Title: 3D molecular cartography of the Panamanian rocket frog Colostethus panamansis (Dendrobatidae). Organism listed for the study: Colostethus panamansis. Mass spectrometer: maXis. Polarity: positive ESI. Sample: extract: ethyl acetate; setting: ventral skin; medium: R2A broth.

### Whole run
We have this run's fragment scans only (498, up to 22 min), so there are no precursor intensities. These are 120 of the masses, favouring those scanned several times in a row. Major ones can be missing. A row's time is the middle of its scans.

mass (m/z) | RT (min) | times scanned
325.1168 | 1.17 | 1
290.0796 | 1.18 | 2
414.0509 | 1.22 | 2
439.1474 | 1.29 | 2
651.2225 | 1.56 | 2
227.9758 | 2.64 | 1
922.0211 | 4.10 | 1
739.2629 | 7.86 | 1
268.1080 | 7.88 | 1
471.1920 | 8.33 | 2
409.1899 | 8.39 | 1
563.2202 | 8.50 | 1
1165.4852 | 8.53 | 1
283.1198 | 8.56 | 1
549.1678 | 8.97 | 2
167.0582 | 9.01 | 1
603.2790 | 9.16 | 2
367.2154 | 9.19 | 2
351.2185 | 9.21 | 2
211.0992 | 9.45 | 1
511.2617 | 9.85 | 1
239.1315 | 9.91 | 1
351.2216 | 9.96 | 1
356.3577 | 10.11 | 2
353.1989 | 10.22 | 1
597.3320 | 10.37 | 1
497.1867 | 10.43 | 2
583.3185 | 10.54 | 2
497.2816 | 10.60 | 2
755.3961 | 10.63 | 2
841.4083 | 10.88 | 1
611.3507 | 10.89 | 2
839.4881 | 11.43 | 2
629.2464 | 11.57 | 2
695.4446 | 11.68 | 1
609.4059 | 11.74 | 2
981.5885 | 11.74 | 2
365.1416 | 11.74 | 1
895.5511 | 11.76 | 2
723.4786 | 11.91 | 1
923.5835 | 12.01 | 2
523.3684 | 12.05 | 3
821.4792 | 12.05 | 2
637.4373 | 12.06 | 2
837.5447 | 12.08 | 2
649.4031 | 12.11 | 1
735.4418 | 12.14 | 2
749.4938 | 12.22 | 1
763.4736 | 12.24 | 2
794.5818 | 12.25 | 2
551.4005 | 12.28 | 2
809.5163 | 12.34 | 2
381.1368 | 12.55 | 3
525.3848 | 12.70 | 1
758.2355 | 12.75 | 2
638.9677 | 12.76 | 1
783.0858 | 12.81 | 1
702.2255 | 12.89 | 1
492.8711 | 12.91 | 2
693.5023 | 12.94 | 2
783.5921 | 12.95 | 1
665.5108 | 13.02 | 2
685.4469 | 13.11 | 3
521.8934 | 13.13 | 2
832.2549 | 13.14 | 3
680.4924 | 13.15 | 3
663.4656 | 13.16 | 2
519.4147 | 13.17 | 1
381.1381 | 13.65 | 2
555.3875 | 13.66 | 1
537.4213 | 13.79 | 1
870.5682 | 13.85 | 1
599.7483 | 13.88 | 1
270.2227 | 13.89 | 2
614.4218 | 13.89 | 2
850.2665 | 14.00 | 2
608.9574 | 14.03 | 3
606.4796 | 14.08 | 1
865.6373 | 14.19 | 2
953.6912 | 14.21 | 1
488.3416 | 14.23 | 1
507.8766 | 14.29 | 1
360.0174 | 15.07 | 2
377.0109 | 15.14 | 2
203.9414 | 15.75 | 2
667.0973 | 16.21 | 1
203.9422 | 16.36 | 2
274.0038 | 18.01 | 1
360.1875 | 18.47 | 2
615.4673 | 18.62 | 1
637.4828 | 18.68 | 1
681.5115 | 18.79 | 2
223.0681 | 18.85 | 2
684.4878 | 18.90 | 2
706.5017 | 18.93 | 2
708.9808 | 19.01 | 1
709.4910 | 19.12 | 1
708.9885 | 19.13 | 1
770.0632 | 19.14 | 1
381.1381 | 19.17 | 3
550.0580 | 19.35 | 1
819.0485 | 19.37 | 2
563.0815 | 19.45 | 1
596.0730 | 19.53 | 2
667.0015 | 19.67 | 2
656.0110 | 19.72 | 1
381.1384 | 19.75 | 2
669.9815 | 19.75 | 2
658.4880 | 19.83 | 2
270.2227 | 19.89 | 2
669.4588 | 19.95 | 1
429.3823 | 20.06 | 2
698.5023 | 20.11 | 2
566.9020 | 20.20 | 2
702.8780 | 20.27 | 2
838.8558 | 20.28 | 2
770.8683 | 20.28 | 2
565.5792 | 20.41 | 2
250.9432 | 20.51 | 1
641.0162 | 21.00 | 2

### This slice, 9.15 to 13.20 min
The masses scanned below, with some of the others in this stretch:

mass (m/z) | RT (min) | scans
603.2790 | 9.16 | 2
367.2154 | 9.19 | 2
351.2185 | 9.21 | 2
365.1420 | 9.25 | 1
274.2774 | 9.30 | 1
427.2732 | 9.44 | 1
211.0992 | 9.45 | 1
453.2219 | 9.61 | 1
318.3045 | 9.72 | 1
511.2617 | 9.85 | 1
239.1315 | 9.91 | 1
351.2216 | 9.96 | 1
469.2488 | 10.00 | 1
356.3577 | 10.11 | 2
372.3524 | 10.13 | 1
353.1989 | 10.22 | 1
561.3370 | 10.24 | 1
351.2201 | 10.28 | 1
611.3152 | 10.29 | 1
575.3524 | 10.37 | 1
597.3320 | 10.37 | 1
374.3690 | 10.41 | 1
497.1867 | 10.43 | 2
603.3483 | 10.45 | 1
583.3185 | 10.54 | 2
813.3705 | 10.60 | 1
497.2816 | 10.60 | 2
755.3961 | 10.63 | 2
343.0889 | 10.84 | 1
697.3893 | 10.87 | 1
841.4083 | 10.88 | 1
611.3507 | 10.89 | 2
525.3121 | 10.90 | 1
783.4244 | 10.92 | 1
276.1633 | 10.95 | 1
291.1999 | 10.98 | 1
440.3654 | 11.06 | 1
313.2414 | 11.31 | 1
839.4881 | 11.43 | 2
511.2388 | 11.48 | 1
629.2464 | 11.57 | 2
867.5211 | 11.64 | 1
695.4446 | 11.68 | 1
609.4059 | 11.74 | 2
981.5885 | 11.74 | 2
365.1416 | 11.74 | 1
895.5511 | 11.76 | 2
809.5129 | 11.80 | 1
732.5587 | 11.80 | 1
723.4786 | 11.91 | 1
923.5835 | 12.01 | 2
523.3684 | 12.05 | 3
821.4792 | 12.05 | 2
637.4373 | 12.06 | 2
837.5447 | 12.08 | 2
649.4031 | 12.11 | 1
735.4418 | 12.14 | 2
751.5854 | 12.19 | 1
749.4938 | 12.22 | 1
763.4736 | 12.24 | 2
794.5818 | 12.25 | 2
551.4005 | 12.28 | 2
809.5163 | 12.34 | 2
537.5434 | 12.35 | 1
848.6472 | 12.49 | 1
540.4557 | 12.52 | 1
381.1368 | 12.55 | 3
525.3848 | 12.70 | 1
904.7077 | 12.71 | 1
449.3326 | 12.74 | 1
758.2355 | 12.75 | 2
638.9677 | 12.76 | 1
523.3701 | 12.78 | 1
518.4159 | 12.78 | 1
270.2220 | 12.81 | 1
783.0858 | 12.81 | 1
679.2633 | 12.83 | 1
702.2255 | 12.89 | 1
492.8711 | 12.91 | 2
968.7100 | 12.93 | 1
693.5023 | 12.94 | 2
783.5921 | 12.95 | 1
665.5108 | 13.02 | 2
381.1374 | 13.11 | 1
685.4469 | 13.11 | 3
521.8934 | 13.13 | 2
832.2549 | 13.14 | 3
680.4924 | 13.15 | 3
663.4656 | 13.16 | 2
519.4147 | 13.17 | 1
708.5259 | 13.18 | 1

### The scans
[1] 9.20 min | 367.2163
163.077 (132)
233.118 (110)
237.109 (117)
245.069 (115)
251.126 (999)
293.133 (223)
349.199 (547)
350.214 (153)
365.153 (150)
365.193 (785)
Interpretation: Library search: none. No formula scored well.

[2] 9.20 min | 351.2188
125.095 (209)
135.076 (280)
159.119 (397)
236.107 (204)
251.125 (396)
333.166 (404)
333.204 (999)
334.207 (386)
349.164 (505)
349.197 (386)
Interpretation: Tentative composition C20H31O5+. This scan alone may not settle the call.

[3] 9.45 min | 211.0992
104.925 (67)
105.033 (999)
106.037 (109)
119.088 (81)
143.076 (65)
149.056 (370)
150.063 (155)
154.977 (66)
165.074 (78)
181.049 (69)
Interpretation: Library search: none. No formula scored well.

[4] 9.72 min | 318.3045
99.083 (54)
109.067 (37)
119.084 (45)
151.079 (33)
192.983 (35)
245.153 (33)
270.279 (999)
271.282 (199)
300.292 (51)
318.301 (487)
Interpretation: Tentative composition C18H40NO3+. This scan alone may not settle the call. Estimated probability 0.74.
Annotated peaks: m/z 270.279 C17H36NO+ (loss of CH4O2); m/z 300.292 C18H38NO2+ (loss of H2O); m/z 318.301 C18H40NO3+ (precursor)

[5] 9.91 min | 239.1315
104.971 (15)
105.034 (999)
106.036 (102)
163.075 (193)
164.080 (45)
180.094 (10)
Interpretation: C13H19O4+; most likely C13H18O4 as [M+H]+. No structure assigned. Estimated probability 0.81. Likely class: Benzene and substituted derivatives.
Annotated peaks: m/z 105.034 C7H5O+ (loss of C6H14O3); m/z 163.075 C10H11O2+ (loss of C3H8O2)
Chance of each structure for C13H18O4 [M+H]+: 1-(2-hydroxypropoxy)propan-2-yl benzoate, CC(O)COCC(C)OC(=O)c1ccccc1 (8%); 2-(2-hydroxypropoxy)propyl benzoate, CC(O)COC(C)COC(=O)c1ccccc1 (6%); 3-(3-hydroxypropoxy)propyl benzoate, O=C(OCCCOCCCO)c1ccccc1 (6%); 1-(1-hydroxypropan-2-yloxy)propan-2-yl benzoate, CC(CO)OCC(C)OC(=O)c1ccccc1 (3%); 2-(1-hydroxypropan-2-yloxy)propyl benzoate, CC(CO)OC(C)COC(=O)c1ccccc1 (3%); not listed (74%)

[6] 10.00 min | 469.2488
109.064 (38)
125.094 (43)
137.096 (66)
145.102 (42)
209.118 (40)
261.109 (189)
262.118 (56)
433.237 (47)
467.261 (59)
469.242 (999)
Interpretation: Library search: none. No formula scored well.

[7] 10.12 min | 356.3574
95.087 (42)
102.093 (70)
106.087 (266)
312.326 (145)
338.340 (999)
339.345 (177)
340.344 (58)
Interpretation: Tentatively n-oleyldiethanolamine, CCCCCCCCC=CCCCCCCCCN(CCO)CCO or a related isomer (C22H45NO2, [M+H]+). Estimated probability 0.51.
Annotated peaks: m/z 95.087 C7H11+; m/z 102.093 C5H12NO+; m/z 106.087 C4H12NO2+; m/z 312.326 C20H42NO+ (loss of C2H4O); m/z 338.340 C22H44NO+ (loss of H2O)

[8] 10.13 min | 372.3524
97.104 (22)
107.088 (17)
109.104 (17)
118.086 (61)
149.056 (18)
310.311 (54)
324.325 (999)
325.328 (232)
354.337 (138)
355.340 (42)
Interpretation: Tentatively N,N-bis(2-hydroxyethyl)octadec-9-en-1-amine oxide, CCCCCCCCC=CCCCCCCCC[N+]([O-])(CCO)CCO or a related isomer (C22H45NO3, [M+H]+). Estimated probability 0.57.
Annotated peaks: m/z 118.086 C5H12NO2+; m/z 310.311 C20H40NO+ (loss of C2H6O2); m/z 324.325 C21H42NO+ (loss of CH4O2); m/z 354.337 C22H44NO2+ (loss of H2O)

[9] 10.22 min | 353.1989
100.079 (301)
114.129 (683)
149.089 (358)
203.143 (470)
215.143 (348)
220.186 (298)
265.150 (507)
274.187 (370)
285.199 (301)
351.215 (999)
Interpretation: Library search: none. No formula scored well. Low-mass fragments fit 114.129 C7H16N+.

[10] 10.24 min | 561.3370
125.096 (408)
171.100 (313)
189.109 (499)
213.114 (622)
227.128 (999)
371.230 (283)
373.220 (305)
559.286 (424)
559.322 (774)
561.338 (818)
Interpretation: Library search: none. No formula scored well.

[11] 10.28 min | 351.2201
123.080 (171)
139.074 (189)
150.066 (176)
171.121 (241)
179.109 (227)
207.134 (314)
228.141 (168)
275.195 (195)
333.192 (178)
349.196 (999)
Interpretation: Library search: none. No formula scored well.

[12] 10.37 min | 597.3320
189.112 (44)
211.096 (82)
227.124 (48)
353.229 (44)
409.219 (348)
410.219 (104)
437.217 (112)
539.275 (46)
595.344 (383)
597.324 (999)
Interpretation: C29H50NaO11+; most likely C29H50O11 as [M+Na]+. No structure assigned. This scan alone may not settle the call. Estimated probability 0.71.
Annotated peaks: m/z 189.112 C9H17O4+; m/z 227.124 C10H20NaO4+; m/z 437.217 C21H34NaO8+ (loss of C8H16O3); m/z 597.324 C29H50NaO11+ (precursor)

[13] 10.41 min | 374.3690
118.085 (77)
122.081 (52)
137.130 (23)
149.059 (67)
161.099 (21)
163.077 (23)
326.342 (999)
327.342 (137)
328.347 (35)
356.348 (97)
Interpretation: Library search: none. No formula scored well. Low-mass fragments fit 122.081 C4H12NO3+, 118.085 C5H12NO2+.

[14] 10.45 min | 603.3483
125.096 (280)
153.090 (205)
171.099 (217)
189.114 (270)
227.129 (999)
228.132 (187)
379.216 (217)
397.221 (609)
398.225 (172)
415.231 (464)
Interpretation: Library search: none. No formula scored well.

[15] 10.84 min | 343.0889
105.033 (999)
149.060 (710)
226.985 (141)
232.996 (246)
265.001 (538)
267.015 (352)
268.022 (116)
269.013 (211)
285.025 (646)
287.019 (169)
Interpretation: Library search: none. Tentative formulas, best first: C12H15N4O8+ 0.20.

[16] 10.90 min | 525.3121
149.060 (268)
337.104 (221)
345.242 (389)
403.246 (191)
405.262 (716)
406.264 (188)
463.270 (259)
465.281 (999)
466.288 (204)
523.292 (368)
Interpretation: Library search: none. No formula scored well.

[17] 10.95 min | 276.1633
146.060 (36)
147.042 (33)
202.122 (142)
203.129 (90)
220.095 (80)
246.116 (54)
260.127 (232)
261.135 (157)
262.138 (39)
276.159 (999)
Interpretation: C16H22NO3+; most likely C16H21NO3 as [M+H]+. No structure assigned. Estimated probability 0.84.
Annotated peaks: m/z 146.060 C9H8NO+ (loss of C7H14O2); m/z 147.042 C9H7O2+ (loss of C7H15NO); m/z 202.122 C13H16NO+ (loss of C3H6O2); m/z 220.095 C12H14NO3+ (loss of C4H8); m/z 260.127 C15H18NO3+ (loss of CH4); m/z 276.159 C16H22NO3+ (precursor)

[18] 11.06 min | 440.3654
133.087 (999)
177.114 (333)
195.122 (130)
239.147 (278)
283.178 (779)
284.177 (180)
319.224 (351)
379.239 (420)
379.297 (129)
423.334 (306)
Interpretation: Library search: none. No formula scored well.

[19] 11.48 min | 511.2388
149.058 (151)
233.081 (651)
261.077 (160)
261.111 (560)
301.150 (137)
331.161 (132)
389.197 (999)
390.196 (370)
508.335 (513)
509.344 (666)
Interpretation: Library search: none. No formula scored well.

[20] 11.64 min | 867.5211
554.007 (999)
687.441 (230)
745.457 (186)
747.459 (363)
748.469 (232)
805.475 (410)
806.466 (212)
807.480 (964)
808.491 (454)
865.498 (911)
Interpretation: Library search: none. No formula scored well.

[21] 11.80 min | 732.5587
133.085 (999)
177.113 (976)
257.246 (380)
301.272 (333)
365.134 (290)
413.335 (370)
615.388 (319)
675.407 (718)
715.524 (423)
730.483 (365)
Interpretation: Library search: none. No formula scored well.

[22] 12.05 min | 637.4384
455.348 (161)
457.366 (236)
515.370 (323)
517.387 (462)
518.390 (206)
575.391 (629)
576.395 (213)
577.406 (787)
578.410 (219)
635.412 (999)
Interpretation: Tentative composition C34H62NaO9+. Estimated probability 0.69.
Annotated peaks: m/z 455.348 C28H48NaO3+ (loss of C6H14O6); m/z 457.366 C28H50NaO3+ (loss of C6H12O6); m/z 577.406 C32H58NaO7+ (loss of C2H4O2)

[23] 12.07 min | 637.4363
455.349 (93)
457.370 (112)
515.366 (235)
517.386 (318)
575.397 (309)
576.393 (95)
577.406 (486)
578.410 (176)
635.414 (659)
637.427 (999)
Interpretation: Tentative composition C34H62NaO9+. Estimated probability 0.69.
Annotated peaks: m/z 455.349 C28H48NaO3+ (loss of C6H14O6); m/z 457.370 C28H50NaO3+ (loss of C6H12O6); m/z 515.366 C30H52NaO5+ (loss of C4H10O4); m/z 577.406 C32H58NaO7+ (loss of C2H4O2); m/z 637.427 C34H62NaO9+ (precursor)

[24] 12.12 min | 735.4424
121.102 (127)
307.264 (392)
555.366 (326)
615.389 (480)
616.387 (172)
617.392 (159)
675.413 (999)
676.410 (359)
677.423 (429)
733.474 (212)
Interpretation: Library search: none. No formula scored well. Low-mass fragments fit 121.102 C9H13+.

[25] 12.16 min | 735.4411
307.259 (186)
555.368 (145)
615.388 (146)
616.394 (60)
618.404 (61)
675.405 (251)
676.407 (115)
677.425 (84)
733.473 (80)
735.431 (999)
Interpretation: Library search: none. No formula scored well.

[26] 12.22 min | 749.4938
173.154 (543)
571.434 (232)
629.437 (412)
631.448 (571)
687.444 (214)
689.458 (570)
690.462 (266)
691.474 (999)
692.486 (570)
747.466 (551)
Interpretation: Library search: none. No formula scored well.

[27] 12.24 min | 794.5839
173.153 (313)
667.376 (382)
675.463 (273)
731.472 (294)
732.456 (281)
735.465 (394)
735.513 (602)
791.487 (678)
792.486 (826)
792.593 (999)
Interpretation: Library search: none. No formula scored well. Mass differences fit C3H9N to 735.513.

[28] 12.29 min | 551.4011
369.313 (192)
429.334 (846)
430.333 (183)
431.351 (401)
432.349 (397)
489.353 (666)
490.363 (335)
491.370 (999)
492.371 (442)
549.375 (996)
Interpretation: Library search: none. No formula scored well.

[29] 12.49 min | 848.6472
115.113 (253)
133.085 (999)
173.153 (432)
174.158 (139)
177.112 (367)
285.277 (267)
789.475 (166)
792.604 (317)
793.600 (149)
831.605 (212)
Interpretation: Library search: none. No formula scored well.

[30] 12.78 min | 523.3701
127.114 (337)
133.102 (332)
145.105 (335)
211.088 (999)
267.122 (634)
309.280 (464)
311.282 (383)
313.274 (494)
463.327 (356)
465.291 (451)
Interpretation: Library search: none. No formula scored well.

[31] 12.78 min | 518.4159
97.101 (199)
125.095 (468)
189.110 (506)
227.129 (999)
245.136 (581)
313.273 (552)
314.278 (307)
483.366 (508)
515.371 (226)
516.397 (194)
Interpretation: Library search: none. Tentative formulas, best first: C27H56N3O6+ 0.14. Low-mass fragments fit 97.101 C7H13+.

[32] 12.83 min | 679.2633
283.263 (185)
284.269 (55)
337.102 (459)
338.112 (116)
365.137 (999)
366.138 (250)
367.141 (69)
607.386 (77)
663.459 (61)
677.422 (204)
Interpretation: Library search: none. Tentative formulas, best first: C33H43O15+ 0.28.

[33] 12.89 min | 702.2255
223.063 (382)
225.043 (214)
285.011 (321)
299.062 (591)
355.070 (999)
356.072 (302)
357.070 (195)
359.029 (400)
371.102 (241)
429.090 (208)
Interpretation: Reads as siloxane background ion. Estimated probability 0.95.

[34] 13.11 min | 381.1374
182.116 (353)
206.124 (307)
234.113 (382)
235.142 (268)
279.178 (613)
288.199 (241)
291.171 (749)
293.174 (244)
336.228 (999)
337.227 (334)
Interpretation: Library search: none. No formula scored well.

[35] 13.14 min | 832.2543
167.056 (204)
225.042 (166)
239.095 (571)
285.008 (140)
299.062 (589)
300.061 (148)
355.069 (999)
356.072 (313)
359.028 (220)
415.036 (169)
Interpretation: Reads as siloxane background ion. Estimated probability 0.95.

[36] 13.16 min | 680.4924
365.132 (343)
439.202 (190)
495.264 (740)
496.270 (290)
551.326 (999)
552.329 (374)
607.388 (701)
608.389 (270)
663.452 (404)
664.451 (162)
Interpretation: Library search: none. Tentative formulas, best first: C42H66NO6+ 0.13.

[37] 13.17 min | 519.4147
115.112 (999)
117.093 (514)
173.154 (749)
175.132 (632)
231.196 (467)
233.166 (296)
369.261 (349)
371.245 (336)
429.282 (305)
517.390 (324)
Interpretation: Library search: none. Tentative formulas, best first: C31H55N2O4+ 0.08.

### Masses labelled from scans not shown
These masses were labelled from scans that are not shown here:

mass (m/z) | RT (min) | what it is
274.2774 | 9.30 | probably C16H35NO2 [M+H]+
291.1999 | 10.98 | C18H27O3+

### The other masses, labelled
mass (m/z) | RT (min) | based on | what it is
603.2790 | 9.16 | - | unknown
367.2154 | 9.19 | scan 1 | unknown
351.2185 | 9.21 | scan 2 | tentatively C20H31O5+
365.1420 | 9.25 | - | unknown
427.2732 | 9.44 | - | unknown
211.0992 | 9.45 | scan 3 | unknown
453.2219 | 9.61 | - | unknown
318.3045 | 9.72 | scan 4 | tentatively C18H40NO3+
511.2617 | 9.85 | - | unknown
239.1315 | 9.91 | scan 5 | probably C13H18O4 [M+H]+
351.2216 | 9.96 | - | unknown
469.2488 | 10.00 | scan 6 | unknown
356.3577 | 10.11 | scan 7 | tentatively n-oleyldiethanolamine or an isomer, C22H45NO2 [M+H]+, usually a lab contaminant
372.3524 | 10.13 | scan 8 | tentatively N,N-bis(2-hydroxyethyl)octadec-9-en-1-amine oxide or an isomer, C22H45NO3 [M+H]+, usually a lab contaminant
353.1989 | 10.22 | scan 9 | unknown
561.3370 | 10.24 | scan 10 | unknown
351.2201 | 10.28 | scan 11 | unknown
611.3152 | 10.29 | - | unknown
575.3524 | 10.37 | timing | probably [M+H]+ of the molecule that gives 597.3320 (C29H50O11)
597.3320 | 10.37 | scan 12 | probably C29H50O11 [M+Na]+
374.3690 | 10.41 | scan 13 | unknown
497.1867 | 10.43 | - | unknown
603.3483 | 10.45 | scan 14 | unknown
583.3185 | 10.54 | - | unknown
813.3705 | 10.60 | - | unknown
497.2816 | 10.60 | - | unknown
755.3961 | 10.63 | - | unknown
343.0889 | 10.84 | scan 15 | unknown
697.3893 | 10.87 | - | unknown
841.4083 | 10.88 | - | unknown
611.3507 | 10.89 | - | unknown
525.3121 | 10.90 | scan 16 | unknown
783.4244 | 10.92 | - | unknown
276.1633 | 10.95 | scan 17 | probably C16H21NO3 [M+H]+
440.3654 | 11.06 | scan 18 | unknown
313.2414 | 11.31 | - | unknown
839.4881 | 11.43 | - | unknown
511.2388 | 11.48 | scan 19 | unknown
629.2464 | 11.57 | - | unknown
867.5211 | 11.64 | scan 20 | unknown
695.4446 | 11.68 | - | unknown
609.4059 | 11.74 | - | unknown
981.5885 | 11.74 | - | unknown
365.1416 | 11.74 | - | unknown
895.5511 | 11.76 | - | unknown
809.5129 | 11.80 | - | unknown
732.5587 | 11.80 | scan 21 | unknown
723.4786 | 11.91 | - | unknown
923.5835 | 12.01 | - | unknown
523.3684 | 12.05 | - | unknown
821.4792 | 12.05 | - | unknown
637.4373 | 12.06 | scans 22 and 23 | tentatively C34H62NaO9+
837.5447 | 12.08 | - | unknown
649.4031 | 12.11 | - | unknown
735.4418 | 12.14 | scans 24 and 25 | unknown
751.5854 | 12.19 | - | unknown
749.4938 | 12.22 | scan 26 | unknown
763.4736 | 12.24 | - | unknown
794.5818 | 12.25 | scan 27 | unknown
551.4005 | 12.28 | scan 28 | unknown
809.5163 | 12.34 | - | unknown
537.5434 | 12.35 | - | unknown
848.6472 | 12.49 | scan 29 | unknown
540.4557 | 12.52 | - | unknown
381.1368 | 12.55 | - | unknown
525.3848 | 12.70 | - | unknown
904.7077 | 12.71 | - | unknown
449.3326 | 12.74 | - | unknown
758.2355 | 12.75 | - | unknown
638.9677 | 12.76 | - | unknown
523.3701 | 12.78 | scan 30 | unknown
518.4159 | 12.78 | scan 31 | unknown
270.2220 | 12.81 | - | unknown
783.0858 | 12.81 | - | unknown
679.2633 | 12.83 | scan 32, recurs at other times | unknown (perhaps background, or a peak's tail)
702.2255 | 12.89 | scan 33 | probably a siloxane background ion
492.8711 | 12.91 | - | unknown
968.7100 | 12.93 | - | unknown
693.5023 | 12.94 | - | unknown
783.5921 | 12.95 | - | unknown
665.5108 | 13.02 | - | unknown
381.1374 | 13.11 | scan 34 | unknown
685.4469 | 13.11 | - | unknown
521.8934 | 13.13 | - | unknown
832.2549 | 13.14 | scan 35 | probably a siloxane background ion
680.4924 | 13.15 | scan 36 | unknown
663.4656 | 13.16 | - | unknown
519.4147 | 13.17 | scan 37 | unknown
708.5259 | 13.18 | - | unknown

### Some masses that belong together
- At 10.37 min, 2 masses probably come from one molecule, C29H50O11: 597.3320 [M+Na]+ and 575.3524 [M+H]+.